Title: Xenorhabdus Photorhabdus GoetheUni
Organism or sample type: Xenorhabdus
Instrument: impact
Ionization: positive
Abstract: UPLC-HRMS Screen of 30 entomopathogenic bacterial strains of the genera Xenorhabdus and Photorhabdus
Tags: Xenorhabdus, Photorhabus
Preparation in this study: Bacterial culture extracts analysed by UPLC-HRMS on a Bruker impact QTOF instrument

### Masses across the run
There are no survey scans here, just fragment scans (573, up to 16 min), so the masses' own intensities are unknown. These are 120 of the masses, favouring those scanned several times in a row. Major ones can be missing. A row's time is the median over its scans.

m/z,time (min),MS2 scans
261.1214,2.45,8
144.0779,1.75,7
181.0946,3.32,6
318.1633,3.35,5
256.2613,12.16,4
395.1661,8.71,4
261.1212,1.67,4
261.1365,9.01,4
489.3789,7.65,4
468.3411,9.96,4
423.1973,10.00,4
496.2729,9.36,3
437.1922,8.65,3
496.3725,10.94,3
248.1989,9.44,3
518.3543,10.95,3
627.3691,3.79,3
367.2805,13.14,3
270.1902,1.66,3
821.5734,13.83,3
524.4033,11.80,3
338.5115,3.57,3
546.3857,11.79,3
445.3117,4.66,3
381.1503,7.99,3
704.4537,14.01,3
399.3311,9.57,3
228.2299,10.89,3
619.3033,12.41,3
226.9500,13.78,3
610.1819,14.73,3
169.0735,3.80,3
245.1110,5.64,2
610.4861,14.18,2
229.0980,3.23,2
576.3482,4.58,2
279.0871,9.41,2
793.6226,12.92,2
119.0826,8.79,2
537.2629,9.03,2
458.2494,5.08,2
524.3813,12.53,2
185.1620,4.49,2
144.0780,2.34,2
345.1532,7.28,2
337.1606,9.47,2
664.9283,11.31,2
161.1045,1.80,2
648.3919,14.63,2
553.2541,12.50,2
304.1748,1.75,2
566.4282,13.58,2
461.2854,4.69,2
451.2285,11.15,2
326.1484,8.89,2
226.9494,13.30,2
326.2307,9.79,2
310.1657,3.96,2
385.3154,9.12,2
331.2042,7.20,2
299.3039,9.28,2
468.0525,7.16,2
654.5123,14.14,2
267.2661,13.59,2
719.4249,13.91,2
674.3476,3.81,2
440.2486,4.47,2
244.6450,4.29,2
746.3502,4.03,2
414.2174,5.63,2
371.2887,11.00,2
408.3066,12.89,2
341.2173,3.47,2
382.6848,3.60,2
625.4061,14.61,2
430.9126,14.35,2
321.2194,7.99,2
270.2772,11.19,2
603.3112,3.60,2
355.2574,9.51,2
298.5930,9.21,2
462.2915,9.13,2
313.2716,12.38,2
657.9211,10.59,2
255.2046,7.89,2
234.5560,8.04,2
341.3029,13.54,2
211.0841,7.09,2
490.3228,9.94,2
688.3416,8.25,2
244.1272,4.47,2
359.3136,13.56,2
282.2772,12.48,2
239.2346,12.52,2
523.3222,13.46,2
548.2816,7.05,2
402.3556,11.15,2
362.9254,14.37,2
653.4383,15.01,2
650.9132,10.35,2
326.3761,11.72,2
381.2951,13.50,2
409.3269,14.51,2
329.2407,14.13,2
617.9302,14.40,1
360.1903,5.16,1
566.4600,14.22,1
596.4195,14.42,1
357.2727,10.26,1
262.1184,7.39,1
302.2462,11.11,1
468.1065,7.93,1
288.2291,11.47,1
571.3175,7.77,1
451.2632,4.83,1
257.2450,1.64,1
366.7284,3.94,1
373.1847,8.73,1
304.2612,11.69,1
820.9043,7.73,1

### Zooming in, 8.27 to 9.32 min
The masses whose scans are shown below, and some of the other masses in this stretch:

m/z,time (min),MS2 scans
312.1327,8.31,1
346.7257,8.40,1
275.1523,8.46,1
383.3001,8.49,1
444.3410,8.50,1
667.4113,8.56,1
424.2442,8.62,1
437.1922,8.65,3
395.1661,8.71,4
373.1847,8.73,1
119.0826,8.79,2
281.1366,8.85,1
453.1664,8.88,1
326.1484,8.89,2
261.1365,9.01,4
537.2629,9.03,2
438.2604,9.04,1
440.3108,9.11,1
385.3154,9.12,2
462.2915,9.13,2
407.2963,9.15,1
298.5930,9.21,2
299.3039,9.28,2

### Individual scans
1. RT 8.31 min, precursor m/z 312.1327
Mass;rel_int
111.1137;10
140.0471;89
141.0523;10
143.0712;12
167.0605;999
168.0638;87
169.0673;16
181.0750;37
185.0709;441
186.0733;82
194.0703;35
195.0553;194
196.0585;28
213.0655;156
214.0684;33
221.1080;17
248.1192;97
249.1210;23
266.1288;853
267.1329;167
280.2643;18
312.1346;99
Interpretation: Best ion formula, uncertain: C17H18N3O3+. This spectrum alone may not be enough to confirm it.

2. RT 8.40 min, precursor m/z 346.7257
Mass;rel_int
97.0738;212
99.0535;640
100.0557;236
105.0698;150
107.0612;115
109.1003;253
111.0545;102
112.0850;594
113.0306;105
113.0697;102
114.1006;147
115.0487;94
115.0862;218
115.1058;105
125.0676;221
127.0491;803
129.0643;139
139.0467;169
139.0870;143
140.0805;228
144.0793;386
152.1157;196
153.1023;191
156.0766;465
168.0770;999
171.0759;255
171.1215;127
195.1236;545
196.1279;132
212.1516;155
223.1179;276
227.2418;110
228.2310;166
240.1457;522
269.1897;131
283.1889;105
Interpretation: Low-mass fragments fit 144.0793 C10H10N+, 140.0805 C6H10N3O+, 129.0643 C5H9N2O2+, 127.0491 C5H7N2O2+, 115.0862 C5H11N2O+, 115.0487 C4H7N2O2+, 113.0697 C5H9N2O+, 111.0545 C5H7N2O+, 109.1003 C8H13+, 105.0698 C8H9+. No confident formula. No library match.

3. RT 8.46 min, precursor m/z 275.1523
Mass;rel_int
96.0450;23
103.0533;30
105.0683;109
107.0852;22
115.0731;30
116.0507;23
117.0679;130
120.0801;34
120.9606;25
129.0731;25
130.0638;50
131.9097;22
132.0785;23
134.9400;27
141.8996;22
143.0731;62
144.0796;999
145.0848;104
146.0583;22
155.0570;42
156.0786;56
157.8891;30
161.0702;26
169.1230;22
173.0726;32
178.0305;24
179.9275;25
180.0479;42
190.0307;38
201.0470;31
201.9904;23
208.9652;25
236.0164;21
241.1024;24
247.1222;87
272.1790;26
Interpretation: Likely formula C19H18N2 ([M+H]+, ion C19H19N2+). Estimated probability 0.79.
Annotated peaks: 105.0683 C8H9+; 130.0638 C9H8N+; 144.0796 C10H10N+; 247.1222 C17H15N2+ (C2H4 lost)

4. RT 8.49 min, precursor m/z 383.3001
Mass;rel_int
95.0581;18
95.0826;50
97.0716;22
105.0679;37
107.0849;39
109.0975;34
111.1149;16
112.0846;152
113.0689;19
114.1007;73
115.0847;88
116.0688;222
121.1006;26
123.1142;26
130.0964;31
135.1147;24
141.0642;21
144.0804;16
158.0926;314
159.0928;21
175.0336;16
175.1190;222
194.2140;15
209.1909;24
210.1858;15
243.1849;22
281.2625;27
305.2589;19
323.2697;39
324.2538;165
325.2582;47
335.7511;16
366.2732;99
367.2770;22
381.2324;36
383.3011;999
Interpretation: C20H38N4O3, seen as [M+H]+: FA 14:1 amide of arginine. Double-bond position and branching are not determined. Compound class: N-acyl amide.
Annotated peaks: 107.0849 C8H11+; 121.1006 C9H13+; 130.0964 C5H12N3O+; 141.0642 C6H9N2O2+; 366.2732 C20H36N3O3+ (NH3 lost); 383.3011 C20H39N4O3+ (precursor)

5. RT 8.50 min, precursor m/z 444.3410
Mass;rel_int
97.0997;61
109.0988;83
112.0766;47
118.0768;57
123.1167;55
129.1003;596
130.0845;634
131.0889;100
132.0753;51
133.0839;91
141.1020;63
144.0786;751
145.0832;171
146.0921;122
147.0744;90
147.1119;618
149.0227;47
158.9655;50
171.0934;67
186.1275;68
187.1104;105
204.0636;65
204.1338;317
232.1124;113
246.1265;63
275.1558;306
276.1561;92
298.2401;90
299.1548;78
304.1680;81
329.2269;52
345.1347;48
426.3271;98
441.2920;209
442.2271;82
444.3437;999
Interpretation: Low-mass fragments fit 147.1119 C6H15N2O2+, 141.1020 C7H13N2O+, 123.1167 C9H15+. No confident formula. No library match.

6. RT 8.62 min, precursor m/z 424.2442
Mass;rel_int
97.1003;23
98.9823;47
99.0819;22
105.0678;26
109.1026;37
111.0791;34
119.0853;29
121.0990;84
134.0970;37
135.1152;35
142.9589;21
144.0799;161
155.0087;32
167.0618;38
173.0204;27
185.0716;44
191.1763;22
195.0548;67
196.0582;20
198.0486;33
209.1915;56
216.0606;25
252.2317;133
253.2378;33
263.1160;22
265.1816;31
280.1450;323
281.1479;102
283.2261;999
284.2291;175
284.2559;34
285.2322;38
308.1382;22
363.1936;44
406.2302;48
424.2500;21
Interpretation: lysophosphatidylethanolamine; LPE 14:1; C19H38NO7P; [M+H]+. Double-bond position and branching are not determined.
Annotated peaks: 144.0799 C10H10N+; 252.2317 C16H30NO+; 283.2261 C17H31O3+

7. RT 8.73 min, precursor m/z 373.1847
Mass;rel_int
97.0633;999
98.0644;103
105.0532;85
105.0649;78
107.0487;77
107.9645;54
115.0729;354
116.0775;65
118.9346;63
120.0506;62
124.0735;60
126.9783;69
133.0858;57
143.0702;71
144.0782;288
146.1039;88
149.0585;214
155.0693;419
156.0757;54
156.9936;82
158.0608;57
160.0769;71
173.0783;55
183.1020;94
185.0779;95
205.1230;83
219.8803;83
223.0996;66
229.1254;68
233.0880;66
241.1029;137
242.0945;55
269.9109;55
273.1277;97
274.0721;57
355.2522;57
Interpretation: Likely formula C18H28O8 ([M+H]+, ion C18H29O8+). This ion alone may not settle the call. Estimated probability 0.72.
Annotated peaks: 97.0633 C6H9O+; 105.0532 C4H9O3+; 107.0487 C7H7O+; 133.0858 C6H13O3+; 143.0702 C7H11O3+; 149.0585 C9H9O2+; 155.0693 C8H11O3+

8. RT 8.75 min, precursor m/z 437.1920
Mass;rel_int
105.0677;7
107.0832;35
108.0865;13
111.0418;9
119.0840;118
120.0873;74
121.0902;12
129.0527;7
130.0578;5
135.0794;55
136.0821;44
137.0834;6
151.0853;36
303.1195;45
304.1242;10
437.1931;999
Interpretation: Tentatively Dimethyldibenzylidene sorbitol, Cc1ccc(C2OC3COC(c4ccc(C)c(C)c4)OC3C(C(O)CO)O2)cc1C or a related isomer (C24H30O6, [M+Na]+). This scan alone may not settle the call. Estimated probability 0.52.
Annotated peaks: 111.0418 C4H8NaO2+; 119.0840 C9H11+; 129.0527 C6H9O3+; 135.0794 C9H11O+; 437.1931 C24H30NaO6+ (precursor)
Structure candidates for C24H30O6 [M+Na]+, most likely first: Dimethyldibenzylidene sorbitol, Cc1ccc(C2OC3COC(c4ccc(C)c(C)c4)OC3C(C(O)CO)O2)cc1C (0.16); CCc1ccc(C2OC3COC(c4ccc(CC)cc4)OC3C(C(O)CO)O2)cc1 (0.15); Cc1cc(C)cc(C2OC3COC(c4cc(C)cc(C)c4)OC3C(C(O)CO)O2)c1 (0.03); none of these (0.66)

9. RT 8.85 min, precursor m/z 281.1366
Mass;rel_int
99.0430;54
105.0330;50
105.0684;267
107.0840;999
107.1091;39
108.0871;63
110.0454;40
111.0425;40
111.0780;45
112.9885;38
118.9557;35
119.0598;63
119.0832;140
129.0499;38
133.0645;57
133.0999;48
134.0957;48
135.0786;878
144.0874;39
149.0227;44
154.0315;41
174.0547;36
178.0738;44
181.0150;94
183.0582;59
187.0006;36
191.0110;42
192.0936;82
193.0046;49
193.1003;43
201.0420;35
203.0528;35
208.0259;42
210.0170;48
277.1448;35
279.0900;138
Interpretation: Ion formula C15H21O5+; adduct and structure open. This scan alone may not settle the call. Estimated probability 0.96.
Annotated peaks: 99.0430 C5H7O2+; 105.0330 C7H5O+; 105.0684 C8H9+; 107.0840 C8H11+; 133.0645 C9H9O+; 133.0999 C10H13+; 135.0786 C9H11O+; 149.0227 C8H5O3+

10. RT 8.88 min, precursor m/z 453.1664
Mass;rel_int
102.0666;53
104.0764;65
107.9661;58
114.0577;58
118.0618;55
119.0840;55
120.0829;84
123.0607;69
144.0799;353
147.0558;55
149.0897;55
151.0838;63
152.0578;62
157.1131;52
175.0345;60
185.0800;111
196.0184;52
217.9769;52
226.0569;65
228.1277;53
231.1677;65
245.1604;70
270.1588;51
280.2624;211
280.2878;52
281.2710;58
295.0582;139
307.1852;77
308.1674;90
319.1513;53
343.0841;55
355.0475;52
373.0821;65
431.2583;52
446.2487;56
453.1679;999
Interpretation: Low-mass fragments fit 144.0799 C10H10N+, 119.0840 C9H11+. No confident formula. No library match.

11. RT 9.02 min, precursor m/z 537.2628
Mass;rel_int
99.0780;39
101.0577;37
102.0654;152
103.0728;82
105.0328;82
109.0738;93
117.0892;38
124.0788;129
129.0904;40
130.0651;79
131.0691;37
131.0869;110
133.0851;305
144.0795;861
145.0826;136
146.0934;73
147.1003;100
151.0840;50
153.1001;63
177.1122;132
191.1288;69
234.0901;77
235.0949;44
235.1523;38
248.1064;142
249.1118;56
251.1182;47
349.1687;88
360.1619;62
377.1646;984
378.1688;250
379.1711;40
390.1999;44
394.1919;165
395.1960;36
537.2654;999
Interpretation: Low-mass fragments fit 144.0795 C10H10N+, 133.0851 C6H13O3+, 102.0654 C3H8N3O+. Often a marker: 133.0851 (polyethylene glycol unit); isomers are possible. No confident formula. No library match.

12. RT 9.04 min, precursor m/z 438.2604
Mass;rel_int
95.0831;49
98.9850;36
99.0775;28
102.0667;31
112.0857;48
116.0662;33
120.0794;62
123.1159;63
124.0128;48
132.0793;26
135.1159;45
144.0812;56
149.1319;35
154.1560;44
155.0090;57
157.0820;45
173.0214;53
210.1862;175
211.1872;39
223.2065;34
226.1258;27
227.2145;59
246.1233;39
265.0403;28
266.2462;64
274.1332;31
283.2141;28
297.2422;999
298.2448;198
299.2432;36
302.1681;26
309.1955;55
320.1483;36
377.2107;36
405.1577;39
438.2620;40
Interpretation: Level 3: LPE 15:1 | C20H40NO7P | [M+H]+. Double-bond position and branching are not determined.
Annotated peaks: 120.0794 C8H10N+; 123.1159 C9H15+; 135.1159 C10H15+; 155.0090 C3H8O5P+; 266.2462 C17H32NO+; 438.2620 C20H41NO7P+ (precursor)

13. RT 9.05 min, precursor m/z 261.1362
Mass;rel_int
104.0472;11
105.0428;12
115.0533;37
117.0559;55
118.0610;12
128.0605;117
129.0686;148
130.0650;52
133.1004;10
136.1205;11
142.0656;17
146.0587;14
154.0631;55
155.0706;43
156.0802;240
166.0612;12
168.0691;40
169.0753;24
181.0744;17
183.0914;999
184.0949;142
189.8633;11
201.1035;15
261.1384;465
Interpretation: Likely formula C18H16N2 ([M+H]+, ion C18H17N2+). This scan alone may not settle the call. Estimated probability 0.72.
Annotated peaks: 128.0605 C10H8+•; 129.0686 C10H9+; 130.0650 C9H8N+; 154.0631 C11H8N+; 156.0802 C11H10N+; 183.0914 C12H11N2+ (C6H6 lost); 261.1384 C18H17N2+ (precursor)

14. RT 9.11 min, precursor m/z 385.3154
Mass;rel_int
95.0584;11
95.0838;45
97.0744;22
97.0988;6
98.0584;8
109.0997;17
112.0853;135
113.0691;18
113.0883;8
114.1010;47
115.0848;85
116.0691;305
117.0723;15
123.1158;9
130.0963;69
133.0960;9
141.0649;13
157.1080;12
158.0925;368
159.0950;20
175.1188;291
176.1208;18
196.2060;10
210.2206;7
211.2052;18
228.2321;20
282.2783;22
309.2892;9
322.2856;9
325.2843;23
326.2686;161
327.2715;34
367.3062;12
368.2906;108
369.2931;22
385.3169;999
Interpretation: Likely formula C20H40N4O3 ([M+H]+, ion C20H41N4O3+). Estimated probability 0.98. Likely class: Carboxylic acids and derivatives.
Annotated peaks: 97.0744 C5H9N2+; 109.0997 C8H13+; 112.0853 C5H10N3+; 114.1010 C5H12N3+; 115.0848 C5H11N2O+; 116.0691 C5H10NO2+; 130.0963 C5H12N3O+; 211.2052 C14H27O+; 282.2783 C18H36NO+; 325.2843 C19H37N2O2+ (CH4N2O lost); 385.3169 C20H41N4O3+ (precursor)
Structure candidates for C20H40N4O3 [M+H]+, most likely first: C14:0 N-Acyl Arginine, CCCCCCCCCCCCCC(=O)NC(CCCN=C(N)N)C(=O)O (0.21); none of these (0.79)

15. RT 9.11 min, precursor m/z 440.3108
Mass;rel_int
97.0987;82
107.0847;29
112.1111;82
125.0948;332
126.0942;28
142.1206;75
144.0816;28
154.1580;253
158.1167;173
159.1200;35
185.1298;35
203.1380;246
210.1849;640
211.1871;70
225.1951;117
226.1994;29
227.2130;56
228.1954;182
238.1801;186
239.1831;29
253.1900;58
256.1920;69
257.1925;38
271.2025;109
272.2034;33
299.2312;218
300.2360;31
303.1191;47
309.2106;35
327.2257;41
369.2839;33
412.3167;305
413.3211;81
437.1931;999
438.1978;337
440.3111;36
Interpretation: Mass differences fit CO to 412.3167. Low-mass fragments fit 158.1167 C8H16NO2+, 154.1580 C10H20N+, 112.1111 C7H14N+. No confident formula. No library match.

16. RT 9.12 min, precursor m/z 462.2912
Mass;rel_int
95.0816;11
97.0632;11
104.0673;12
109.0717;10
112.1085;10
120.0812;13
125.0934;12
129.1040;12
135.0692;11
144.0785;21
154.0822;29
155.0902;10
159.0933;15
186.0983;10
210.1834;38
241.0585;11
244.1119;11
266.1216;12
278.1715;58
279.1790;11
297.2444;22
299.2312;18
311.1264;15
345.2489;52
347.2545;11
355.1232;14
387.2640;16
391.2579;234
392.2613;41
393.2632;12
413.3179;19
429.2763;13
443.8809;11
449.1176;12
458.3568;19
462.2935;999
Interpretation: Likely formula C23H41N3O5 ([M+Na]+, ion C23H41N3NaO5+). Estimated probability 0.88. Likely class: Peptidomimetics. This ion alone may not settle the call.
Annotated peaks: 125.0934 C6H14NaO+; 154.0822 C6H13NNaO2+; 186.0983 C9H13N3Na+; 210.1834 C13H24NO+; 278.1715 C14H25NNaO3+; 345.2489 C19H34N2NaO2+; 391.2579 C22H35N2O4+; 462.2935 C23H41N3NaO5+ (precursor)

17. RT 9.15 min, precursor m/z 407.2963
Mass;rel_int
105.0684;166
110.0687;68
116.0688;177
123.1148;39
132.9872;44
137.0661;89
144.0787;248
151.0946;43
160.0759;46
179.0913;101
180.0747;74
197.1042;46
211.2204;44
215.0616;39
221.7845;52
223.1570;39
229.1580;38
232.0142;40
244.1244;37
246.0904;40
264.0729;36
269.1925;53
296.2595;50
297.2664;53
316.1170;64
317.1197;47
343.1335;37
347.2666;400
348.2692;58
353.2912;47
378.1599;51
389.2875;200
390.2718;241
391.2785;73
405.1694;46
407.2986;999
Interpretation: Elutes with scan 14, and together they fit one molecule, C20H40N4O3, as [M+H]+ there and [M+Na]+ here. So this ion is probably C20H40N4NaO3+.
Annotated peaks: 105.0684 C8H9+; 110.0687 C3H9N3Na+; 151.0946 C5H12N4Na+; 179.0913 C8H11N4O+; 180.0747 C8H10N3O2+; 269.1925 C11H26N4NaO2+; 389.2875 C20H38N4NaO2+ (H2O lost); 390.2718 C20H37N3NaO3+ (NH3 lost); 407.2986 C20H40N4NaO3+ (precursor)

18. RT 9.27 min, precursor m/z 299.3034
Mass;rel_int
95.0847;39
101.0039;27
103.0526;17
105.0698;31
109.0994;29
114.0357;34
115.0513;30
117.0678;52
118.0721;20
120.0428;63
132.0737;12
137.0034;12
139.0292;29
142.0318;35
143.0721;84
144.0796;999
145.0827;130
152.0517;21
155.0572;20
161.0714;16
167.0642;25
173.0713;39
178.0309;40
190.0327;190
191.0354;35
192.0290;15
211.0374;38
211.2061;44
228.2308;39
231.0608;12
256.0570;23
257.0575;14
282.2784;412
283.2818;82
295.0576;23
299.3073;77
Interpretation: Candidate ion formulas, none certain: C18H39N2O+, score 0.88. The first would be C18H38N2O as [M+H]+. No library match.

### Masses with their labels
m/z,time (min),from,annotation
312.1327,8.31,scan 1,tentatively C17H18N3O3+
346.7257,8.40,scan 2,no label
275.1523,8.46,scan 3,probably C19H18N2 [M+H]+
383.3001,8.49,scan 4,"putatively FA 14:1 amide of arginine, C20H38N4O3 [M+H]+"
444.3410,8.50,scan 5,no label
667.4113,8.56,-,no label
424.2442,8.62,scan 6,"LPE 14:1, C19H38NO7P [M+H]+"
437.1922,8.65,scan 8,"tentatively Dimethyldibenzylidene sorbitol or an isomer, C24H30O6 [M+Na]+"
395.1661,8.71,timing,probably [M+Na]+ of the molecule that gives 373.1847 (C18H28O8)
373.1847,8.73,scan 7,probably C18H28O8 [M+H]+
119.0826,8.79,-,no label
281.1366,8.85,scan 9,probably C15H21O5+
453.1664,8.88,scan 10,no label
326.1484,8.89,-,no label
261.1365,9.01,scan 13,probably C18H16N2 [M+H]+
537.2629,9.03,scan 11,no label
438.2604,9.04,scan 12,"LPE 15:1, C20H40NO7P [M+H]+"
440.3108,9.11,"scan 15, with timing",probably [M+H]+ of the molecule that gives 462.2915 (C23H41N3O5)
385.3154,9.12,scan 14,probably C20H40N4O3 [M+H]+
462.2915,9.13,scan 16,probably C23H41N3O5 [M+Na]+
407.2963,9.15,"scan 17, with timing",probably [M+Na]+ of the molecule that gives 385.3154 (C20H40N4O3)
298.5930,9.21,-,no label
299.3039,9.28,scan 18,no label

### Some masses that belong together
- At 8.73 min, 2 masses probably come from one molecule, C18H28O8: 373.1847 [M+H]+ and 395.1661 [M+Na]+.
- At 9.12 min, 2 masses probably come from one molecule, C20H40N4O3: 385.3154 [M+H]+ and 407.2963 [M+Na]+.
- At 9.13 min, 2 masses probably come from one molecule, C23H41N3O5: 462.2915 [M+Na]+ and 440.3108 [M+H]+.